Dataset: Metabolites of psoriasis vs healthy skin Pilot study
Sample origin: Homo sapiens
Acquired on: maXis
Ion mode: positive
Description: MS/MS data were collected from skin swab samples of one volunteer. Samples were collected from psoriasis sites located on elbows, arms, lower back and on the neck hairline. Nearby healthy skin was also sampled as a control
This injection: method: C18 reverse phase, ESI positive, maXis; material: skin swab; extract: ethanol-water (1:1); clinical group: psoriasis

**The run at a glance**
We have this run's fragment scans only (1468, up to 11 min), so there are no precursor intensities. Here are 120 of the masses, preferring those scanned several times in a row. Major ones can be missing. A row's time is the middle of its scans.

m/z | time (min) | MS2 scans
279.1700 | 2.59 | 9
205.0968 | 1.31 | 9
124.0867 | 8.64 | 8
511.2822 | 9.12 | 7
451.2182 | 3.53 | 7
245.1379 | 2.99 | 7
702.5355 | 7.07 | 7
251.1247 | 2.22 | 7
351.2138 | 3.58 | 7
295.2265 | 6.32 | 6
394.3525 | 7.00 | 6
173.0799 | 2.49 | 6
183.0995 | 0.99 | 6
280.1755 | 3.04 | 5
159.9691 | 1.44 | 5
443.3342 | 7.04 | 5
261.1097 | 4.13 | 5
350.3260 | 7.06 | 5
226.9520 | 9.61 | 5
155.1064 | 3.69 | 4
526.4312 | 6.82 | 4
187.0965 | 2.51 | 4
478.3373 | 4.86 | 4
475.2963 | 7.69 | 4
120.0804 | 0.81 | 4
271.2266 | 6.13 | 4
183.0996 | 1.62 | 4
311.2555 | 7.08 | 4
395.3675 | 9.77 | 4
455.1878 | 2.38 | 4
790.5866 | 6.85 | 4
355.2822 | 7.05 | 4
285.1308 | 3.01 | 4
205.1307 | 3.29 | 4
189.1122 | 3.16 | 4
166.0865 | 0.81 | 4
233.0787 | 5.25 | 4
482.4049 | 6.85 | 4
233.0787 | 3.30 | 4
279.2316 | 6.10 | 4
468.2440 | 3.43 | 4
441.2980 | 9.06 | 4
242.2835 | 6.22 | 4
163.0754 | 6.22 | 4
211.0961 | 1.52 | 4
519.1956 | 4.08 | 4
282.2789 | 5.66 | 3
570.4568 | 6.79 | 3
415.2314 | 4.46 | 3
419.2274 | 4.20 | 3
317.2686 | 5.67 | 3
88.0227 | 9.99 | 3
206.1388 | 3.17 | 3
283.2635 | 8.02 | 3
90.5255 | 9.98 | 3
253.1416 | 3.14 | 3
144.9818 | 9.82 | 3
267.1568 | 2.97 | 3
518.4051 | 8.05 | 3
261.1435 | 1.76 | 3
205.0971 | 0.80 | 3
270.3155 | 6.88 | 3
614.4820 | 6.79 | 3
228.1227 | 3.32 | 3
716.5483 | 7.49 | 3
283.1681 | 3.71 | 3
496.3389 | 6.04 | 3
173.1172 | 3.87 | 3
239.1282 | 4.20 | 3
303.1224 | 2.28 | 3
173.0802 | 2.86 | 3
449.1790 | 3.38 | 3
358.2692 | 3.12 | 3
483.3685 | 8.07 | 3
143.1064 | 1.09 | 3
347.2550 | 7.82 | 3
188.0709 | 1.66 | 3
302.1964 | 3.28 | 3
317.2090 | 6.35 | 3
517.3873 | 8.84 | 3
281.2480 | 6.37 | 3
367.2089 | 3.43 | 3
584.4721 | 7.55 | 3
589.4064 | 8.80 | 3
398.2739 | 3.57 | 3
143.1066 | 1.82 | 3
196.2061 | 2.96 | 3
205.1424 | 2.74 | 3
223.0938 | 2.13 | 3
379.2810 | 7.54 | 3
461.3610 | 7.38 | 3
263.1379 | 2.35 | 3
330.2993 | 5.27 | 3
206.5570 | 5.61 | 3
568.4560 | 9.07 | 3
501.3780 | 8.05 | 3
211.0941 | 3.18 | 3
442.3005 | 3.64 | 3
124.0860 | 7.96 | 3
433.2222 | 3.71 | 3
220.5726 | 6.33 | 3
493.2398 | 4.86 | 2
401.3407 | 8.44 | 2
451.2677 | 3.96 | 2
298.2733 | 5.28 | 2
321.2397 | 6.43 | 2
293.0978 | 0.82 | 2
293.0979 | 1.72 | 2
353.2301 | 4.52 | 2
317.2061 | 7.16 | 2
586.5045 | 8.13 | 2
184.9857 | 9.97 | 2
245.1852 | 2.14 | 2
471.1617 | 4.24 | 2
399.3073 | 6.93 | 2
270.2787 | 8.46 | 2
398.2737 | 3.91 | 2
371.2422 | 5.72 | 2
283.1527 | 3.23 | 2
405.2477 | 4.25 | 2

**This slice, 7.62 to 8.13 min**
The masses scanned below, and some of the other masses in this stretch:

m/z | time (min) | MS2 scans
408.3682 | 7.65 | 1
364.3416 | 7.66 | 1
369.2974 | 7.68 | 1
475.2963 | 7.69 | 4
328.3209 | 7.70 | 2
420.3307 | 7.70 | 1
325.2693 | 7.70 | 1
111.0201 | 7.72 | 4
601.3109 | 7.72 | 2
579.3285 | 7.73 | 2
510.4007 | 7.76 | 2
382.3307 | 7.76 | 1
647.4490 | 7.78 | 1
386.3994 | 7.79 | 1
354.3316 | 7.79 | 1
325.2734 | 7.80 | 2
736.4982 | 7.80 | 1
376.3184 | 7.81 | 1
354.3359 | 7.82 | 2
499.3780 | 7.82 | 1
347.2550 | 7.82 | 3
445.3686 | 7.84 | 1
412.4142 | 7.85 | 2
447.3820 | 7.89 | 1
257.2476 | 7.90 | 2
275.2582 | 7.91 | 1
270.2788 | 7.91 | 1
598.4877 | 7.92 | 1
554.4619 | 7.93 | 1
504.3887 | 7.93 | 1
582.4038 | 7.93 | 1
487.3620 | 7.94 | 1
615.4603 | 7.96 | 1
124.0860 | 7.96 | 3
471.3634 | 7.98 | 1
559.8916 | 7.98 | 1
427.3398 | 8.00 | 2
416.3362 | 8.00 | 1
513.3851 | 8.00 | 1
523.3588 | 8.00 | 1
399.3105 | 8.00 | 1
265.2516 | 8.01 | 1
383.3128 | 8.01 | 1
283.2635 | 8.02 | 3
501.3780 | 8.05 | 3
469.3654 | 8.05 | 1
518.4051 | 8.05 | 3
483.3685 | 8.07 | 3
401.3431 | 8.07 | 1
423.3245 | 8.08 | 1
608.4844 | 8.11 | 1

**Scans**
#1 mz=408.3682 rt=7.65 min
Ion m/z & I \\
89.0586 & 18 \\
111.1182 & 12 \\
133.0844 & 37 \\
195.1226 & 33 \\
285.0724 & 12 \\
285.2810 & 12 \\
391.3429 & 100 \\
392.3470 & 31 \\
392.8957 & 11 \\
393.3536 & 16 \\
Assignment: Ion formula probably C22H50NO5+.

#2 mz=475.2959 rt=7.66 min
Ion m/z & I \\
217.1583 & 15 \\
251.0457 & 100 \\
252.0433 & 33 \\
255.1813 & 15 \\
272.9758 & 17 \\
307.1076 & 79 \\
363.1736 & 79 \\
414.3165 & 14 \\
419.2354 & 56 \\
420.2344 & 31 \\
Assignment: Ion formula probably C28H44O4P+. This scan alone may not settle the call.

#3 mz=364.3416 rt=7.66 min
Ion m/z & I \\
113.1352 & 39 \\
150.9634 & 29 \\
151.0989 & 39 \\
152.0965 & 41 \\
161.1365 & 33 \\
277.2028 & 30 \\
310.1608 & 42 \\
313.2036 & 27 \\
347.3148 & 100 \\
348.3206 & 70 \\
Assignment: Neutral losses: NH3 to 347.3148. Ion formula C20H46NO4+; adduct and structure open. This scan alone may not settle the call. Much of the strong signal is not assigned to this ion.

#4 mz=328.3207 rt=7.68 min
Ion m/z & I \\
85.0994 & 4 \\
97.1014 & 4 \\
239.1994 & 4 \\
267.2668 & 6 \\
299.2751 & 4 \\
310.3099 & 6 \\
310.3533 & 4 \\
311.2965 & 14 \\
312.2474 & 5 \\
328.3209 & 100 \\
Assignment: Neutral losses: H2O to 310.3099. Ion formula C20H42NO2+; adduct and structure open.

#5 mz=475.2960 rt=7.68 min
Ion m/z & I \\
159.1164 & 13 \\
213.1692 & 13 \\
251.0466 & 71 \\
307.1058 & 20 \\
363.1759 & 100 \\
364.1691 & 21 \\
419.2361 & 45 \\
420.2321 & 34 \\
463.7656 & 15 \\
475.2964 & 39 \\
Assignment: Ion formula probably C28H44O4P+. This scan alone may not settle the call. Much of the strong signal is not assigned to this ion.

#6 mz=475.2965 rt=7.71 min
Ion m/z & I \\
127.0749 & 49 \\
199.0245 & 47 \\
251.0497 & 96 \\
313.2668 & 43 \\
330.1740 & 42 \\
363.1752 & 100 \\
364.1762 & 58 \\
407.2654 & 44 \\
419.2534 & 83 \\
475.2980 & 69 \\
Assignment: Ion formula probably C28H44O4P+. This scan alone may not settle the call.

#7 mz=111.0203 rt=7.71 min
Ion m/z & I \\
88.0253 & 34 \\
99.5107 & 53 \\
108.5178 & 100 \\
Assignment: Ion formula probably C2H8O3P+. This scan alone may not settle the call. Much of the strong signal is not assigned to this ion.

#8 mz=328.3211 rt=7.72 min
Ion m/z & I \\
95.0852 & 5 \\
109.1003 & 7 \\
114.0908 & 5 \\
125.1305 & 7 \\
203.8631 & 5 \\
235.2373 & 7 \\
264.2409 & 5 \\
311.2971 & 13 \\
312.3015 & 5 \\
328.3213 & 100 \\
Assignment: Ion formula probably C20H42NO2+.

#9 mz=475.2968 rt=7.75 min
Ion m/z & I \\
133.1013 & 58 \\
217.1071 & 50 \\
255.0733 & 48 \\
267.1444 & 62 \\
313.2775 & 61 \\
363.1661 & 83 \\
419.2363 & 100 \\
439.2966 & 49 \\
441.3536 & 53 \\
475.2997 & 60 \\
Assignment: Ion formula probably C28H44O4P+. This scan alone may not settle the call. Much of the strong signal is not assigned to this ion.

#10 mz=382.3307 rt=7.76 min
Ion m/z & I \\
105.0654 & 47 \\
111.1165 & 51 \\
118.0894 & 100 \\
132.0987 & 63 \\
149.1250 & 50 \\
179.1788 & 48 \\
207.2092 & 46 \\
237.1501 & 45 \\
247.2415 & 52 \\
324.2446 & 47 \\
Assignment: By mass alone: 111.1165 C8H15+, 105.0654 C3H9N2O2+. Formula: undetermined. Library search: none.

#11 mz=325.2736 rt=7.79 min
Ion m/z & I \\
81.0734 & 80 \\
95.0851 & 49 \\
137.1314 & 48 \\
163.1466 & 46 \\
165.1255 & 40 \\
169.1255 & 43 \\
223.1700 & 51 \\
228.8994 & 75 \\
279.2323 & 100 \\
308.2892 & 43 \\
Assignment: Neutral losses: C2H6O to 279.2323. Ion formula C20H37O3+; adduct and structure open. Much of the strong signal is not assigned to this ion.

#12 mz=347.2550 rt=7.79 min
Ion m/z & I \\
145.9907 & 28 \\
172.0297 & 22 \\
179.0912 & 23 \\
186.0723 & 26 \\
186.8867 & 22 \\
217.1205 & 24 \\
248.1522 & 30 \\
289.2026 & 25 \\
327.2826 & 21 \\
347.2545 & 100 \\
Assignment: Ion formula C20H36NaO3+; adduct and structure open. Another ion of the same compound would help confirm this. Much of the strong signal is not assigned to this ion.

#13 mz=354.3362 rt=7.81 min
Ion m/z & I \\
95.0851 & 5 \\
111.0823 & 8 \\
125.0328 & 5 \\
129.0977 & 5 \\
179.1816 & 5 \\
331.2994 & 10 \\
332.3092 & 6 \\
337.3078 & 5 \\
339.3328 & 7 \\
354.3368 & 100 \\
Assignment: Ion formula probably C22H44NO2+. This scan alone may not settle the call.

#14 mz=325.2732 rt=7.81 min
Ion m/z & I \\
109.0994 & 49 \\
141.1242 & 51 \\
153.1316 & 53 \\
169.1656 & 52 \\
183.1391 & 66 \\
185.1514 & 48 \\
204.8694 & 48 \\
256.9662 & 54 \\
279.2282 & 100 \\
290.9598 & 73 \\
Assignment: Formula: undetermined. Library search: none.

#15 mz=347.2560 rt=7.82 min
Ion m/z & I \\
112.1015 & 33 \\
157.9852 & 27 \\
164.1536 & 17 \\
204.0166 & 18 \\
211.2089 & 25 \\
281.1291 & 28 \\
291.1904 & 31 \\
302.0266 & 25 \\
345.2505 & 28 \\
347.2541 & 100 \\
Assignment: Ion formula C20H36NaO3+; adduct and structure open. Another ion of the same compound would help confirm this. Much of the strong signal is not assigned to this ion.

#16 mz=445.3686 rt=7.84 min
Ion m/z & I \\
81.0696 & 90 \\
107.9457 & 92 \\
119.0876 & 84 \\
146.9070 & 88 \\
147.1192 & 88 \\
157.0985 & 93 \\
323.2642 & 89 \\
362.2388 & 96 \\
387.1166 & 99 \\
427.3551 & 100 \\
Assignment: Fragment formulas: 427.3551 C29H47O2+, 81.0696 C6H9+. Ion formula probably C29H49O3+. Much of the strong signal is not assigned to this ion.

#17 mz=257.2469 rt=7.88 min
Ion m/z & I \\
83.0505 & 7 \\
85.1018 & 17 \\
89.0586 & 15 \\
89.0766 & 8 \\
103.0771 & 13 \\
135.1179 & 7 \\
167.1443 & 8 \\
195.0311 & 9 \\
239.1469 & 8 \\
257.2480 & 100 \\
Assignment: Ion formula probably C16H33O2+.

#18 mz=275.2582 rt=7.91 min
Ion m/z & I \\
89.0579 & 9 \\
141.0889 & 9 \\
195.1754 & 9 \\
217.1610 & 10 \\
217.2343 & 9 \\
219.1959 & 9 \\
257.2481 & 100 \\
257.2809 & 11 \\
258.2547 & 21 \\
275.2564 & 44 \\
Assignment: Neutral losses: H2O to 257.2481. Ion formula probably C16H35O3+. Estimated probability 0.73.

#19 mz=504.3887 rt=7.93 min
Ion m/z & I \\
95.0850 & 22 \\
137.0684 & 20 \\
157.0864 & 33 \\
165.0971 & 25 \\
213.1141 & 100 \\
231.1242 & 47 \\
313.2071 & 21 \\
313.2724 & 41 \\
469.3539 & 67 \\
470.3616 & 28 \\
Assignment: By mass alone: 157.0864 C8H13O3+, 95.0850 C7H11+. Formula: undetermined. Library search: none.

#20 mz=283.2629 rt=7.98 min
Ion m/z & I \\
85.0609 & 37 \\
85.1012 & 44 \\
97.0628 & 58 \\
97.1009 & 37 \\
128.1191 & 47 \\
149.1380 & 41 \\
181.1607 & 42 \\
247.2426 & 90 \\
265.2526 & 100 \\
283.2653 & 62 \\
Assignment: Neutral losses: H2O to 265.2526, 2 H2O to 247.2426. By mass alone: 97.1009 C7H13+, 85.1012 C6H13+. Formula: undetermined. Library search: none.

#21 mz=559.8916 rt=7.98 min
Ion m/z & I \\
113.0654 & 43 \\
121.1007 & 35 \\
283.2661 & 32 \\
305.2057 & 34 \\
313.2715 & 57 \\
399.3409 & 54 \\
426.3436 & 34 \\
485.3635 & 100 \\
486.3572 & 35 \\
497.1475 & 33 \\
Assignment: By mass alone: 121.1007 C9H13+. Formula: undetermined. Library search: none.

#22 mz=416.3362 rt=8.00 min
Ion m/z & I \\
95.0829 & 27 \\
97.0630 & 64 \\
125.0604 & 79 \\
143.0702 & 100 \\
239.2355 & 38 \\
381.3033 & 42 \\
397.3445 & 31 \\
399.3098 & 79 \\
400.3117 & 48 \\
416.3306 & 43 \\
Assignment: Neutral losses: NH3 to 399.3098. Ion formula probably C23H46NO5+. This scan alone may not settle the call.

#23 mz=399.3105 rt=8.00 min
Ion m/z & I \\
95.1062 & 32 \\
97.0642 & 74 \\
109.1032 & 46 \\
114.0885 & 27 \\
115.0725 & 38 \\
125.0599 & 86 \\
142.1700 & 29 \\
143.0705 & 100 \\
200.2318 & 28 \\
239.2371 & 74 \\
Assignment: By mass alone: 143.0705 C7H11O3+, 125.0599 C7H9O2+. Formula candidates: C23H43O5+ 0.22. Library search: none.

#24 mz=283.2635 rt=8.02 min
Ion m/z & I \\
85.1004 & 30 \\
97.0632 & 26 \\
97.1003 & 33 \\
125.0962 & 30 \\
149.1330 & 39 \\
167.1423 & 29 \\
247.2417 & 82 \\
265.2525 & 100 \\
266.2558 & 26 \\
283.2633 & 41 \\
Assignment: Ion formula C18H35O2+; adduct and structure open. Estimated probability 1.00.

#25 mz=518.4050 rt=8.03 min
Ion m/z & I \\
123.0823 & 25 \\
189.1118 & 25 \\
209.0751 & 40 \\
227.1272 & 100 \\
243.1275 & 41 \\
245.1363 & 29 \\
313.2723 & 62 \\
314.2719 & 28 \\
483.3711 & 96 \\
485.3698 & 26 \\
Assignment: Ion formula probably C28H56NO7+.

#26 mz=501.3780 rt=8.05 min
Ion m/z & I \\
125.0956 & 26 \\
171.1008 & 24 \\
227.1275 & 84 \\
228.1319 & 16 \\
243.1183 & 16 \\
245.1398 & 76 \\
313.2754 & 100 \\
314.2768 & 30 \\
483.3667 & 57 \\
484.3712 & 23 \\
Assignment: Neutral losses: H2O to 483.3667. Ion formula probably C28H53O7+. Another ion of the same compound would help confirm this.

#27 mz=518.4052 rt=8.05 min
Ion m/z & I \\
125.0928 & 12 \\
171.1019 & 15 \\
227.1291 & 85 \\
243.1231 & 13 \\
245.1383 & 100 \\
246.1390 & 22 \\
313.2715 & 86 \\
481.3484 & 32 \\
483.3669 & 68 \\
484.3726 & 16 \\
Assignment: Neutral losses: H2O + NH3 to 483.3669. Ion formula C28H56NO7+; adduct and structure open. This scan alone may not settle the call.

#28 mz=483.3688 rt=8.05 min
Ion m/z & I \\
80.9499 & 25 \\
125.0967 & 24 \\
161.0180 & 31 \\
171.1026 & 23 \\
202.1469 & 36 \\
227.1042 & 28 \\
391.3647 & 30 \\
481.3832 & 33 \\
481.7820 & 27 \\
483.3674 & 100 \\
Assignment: Ion formula probably C28H51O6+. May be an in-source fragment. Much of the strong signal is not assigned to this ion.

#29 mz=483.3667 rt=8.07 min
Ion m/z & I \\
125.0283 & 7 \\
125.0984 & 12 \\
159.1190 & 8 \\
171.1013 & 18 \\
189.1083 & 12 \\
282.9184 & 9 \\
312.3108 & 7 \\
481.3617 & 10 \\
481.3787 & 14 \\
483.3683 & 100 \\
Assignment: Ion formula probably C28H51O6+. May be an in-source fragment.

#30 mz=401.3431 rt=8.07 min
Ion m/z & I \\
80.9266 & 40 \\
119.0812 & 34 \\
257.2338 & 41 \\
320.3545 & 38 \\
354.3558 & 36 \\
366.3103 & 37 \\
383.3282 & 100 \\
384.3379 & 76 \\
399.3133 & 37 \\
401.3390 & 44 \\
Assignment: By mass alone: 119.0812 C4H11N2O2+. Formula: undetermined. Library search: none.

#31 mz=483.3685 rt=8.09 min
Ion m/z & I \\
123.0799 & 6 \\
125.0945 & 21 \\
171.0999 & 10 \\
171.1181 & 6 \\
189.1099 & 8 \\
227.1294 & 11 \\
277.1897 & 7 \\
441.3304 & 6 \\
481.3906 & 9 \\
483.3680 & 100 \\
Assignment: Ion formula probably C28H51O6+. May be an in-source fragment.

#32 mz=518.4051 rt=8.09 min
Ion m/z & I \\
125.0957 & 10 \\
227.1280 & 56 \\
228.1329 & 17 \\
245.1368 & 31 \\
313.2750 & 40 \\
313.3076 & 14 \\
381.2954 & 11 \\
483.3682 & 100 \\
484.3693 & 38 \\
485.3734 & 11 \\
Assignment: Neutral losses: H2O + NH3 to 483.3682. Ion formula probably C28H56NO7+.

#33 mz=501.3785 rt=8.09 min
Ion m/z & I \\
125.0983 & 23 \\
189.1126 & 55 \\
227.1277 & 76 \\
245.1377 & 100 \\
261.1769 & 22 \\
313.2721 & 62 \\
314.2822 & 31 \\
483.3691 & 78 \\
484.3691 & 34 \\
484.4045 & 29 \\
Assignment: Peaks explained: 483.3691 C28H51O6+, 245.1377 C12H21O5+, 227.1277 C12H19O4+. Ion formula probably C28H53O7+.

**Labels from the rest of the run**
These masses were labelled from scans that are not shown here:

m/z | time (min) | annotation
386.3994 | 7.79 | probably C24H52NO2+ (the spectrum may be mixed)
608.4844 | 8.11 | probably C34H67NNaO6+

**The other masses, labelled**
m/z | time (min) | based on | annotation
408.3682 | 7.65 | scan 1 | tentatively C22H50NO5+
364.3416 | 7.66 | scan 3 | probably C20H46NO4+ (the spectrum may be mixed)
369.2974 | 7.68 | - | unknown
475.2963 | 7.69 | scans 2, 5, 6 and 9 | tentatively C28H44O4P+
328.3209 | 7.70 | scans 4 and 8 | probably C20H42NO2+
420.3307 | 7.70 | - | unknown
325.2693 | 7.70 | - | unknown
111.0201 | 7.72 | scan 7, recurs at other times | tentatively C2H8O3P+ (the spectrum may be mixed) (perhaps background, or a peak's tail)
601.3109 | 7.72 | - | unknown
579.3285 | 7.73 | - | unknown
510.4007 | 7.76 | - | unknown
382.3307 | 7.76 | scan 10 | unknown
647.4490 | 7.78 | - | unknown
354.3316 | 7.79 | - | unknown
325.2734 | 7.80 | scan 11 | probably C20H37O3+ (the spectrum may be mixed)
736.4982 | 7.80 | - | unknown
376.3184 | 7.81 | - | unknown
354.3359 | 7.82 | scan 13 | tentatively C22H44NO2+
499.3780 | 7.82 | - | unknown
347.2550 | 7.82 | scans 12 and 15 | probably C20H36NaO3+ (the spectrum may be mixed)
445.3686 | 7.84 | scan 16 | tentatively C29H49O3+ (the spectrum may be mixed)
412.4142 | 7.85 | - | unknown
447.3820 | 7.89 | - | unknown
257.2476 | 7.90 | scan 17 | tentatively C16H33O2+
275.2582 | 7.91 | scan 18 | tentatively C16H35O3+
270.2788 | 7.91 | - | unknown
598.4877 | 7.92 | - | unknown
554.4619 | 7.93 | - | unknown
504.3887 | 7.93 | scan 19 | unknown
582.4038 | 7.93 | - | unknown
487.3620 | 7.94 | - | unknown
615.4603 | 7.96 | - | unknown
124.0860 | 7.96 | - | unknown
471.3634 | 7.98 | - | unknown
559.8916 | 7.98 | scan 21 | unknown
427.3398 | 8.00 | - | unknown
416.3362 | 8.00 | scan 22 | tentatively C23H46NO5+
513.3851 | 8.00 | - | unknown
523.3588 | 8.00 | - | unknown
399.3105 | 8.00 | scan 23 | unknown
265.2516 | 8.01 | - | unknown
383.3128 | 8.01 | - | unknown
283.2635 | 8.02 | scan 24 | C18H35O2+
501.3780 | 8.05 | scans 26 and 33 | tentatively C28H53O7+
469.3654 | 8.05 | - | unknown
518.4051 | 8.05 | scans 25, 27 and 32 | tentatively C28H56NO7+
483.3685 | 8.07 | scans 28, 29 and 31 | tentatively C28H51O6+ (the spectrum may be mixed)
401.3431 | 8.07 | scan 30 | unknown
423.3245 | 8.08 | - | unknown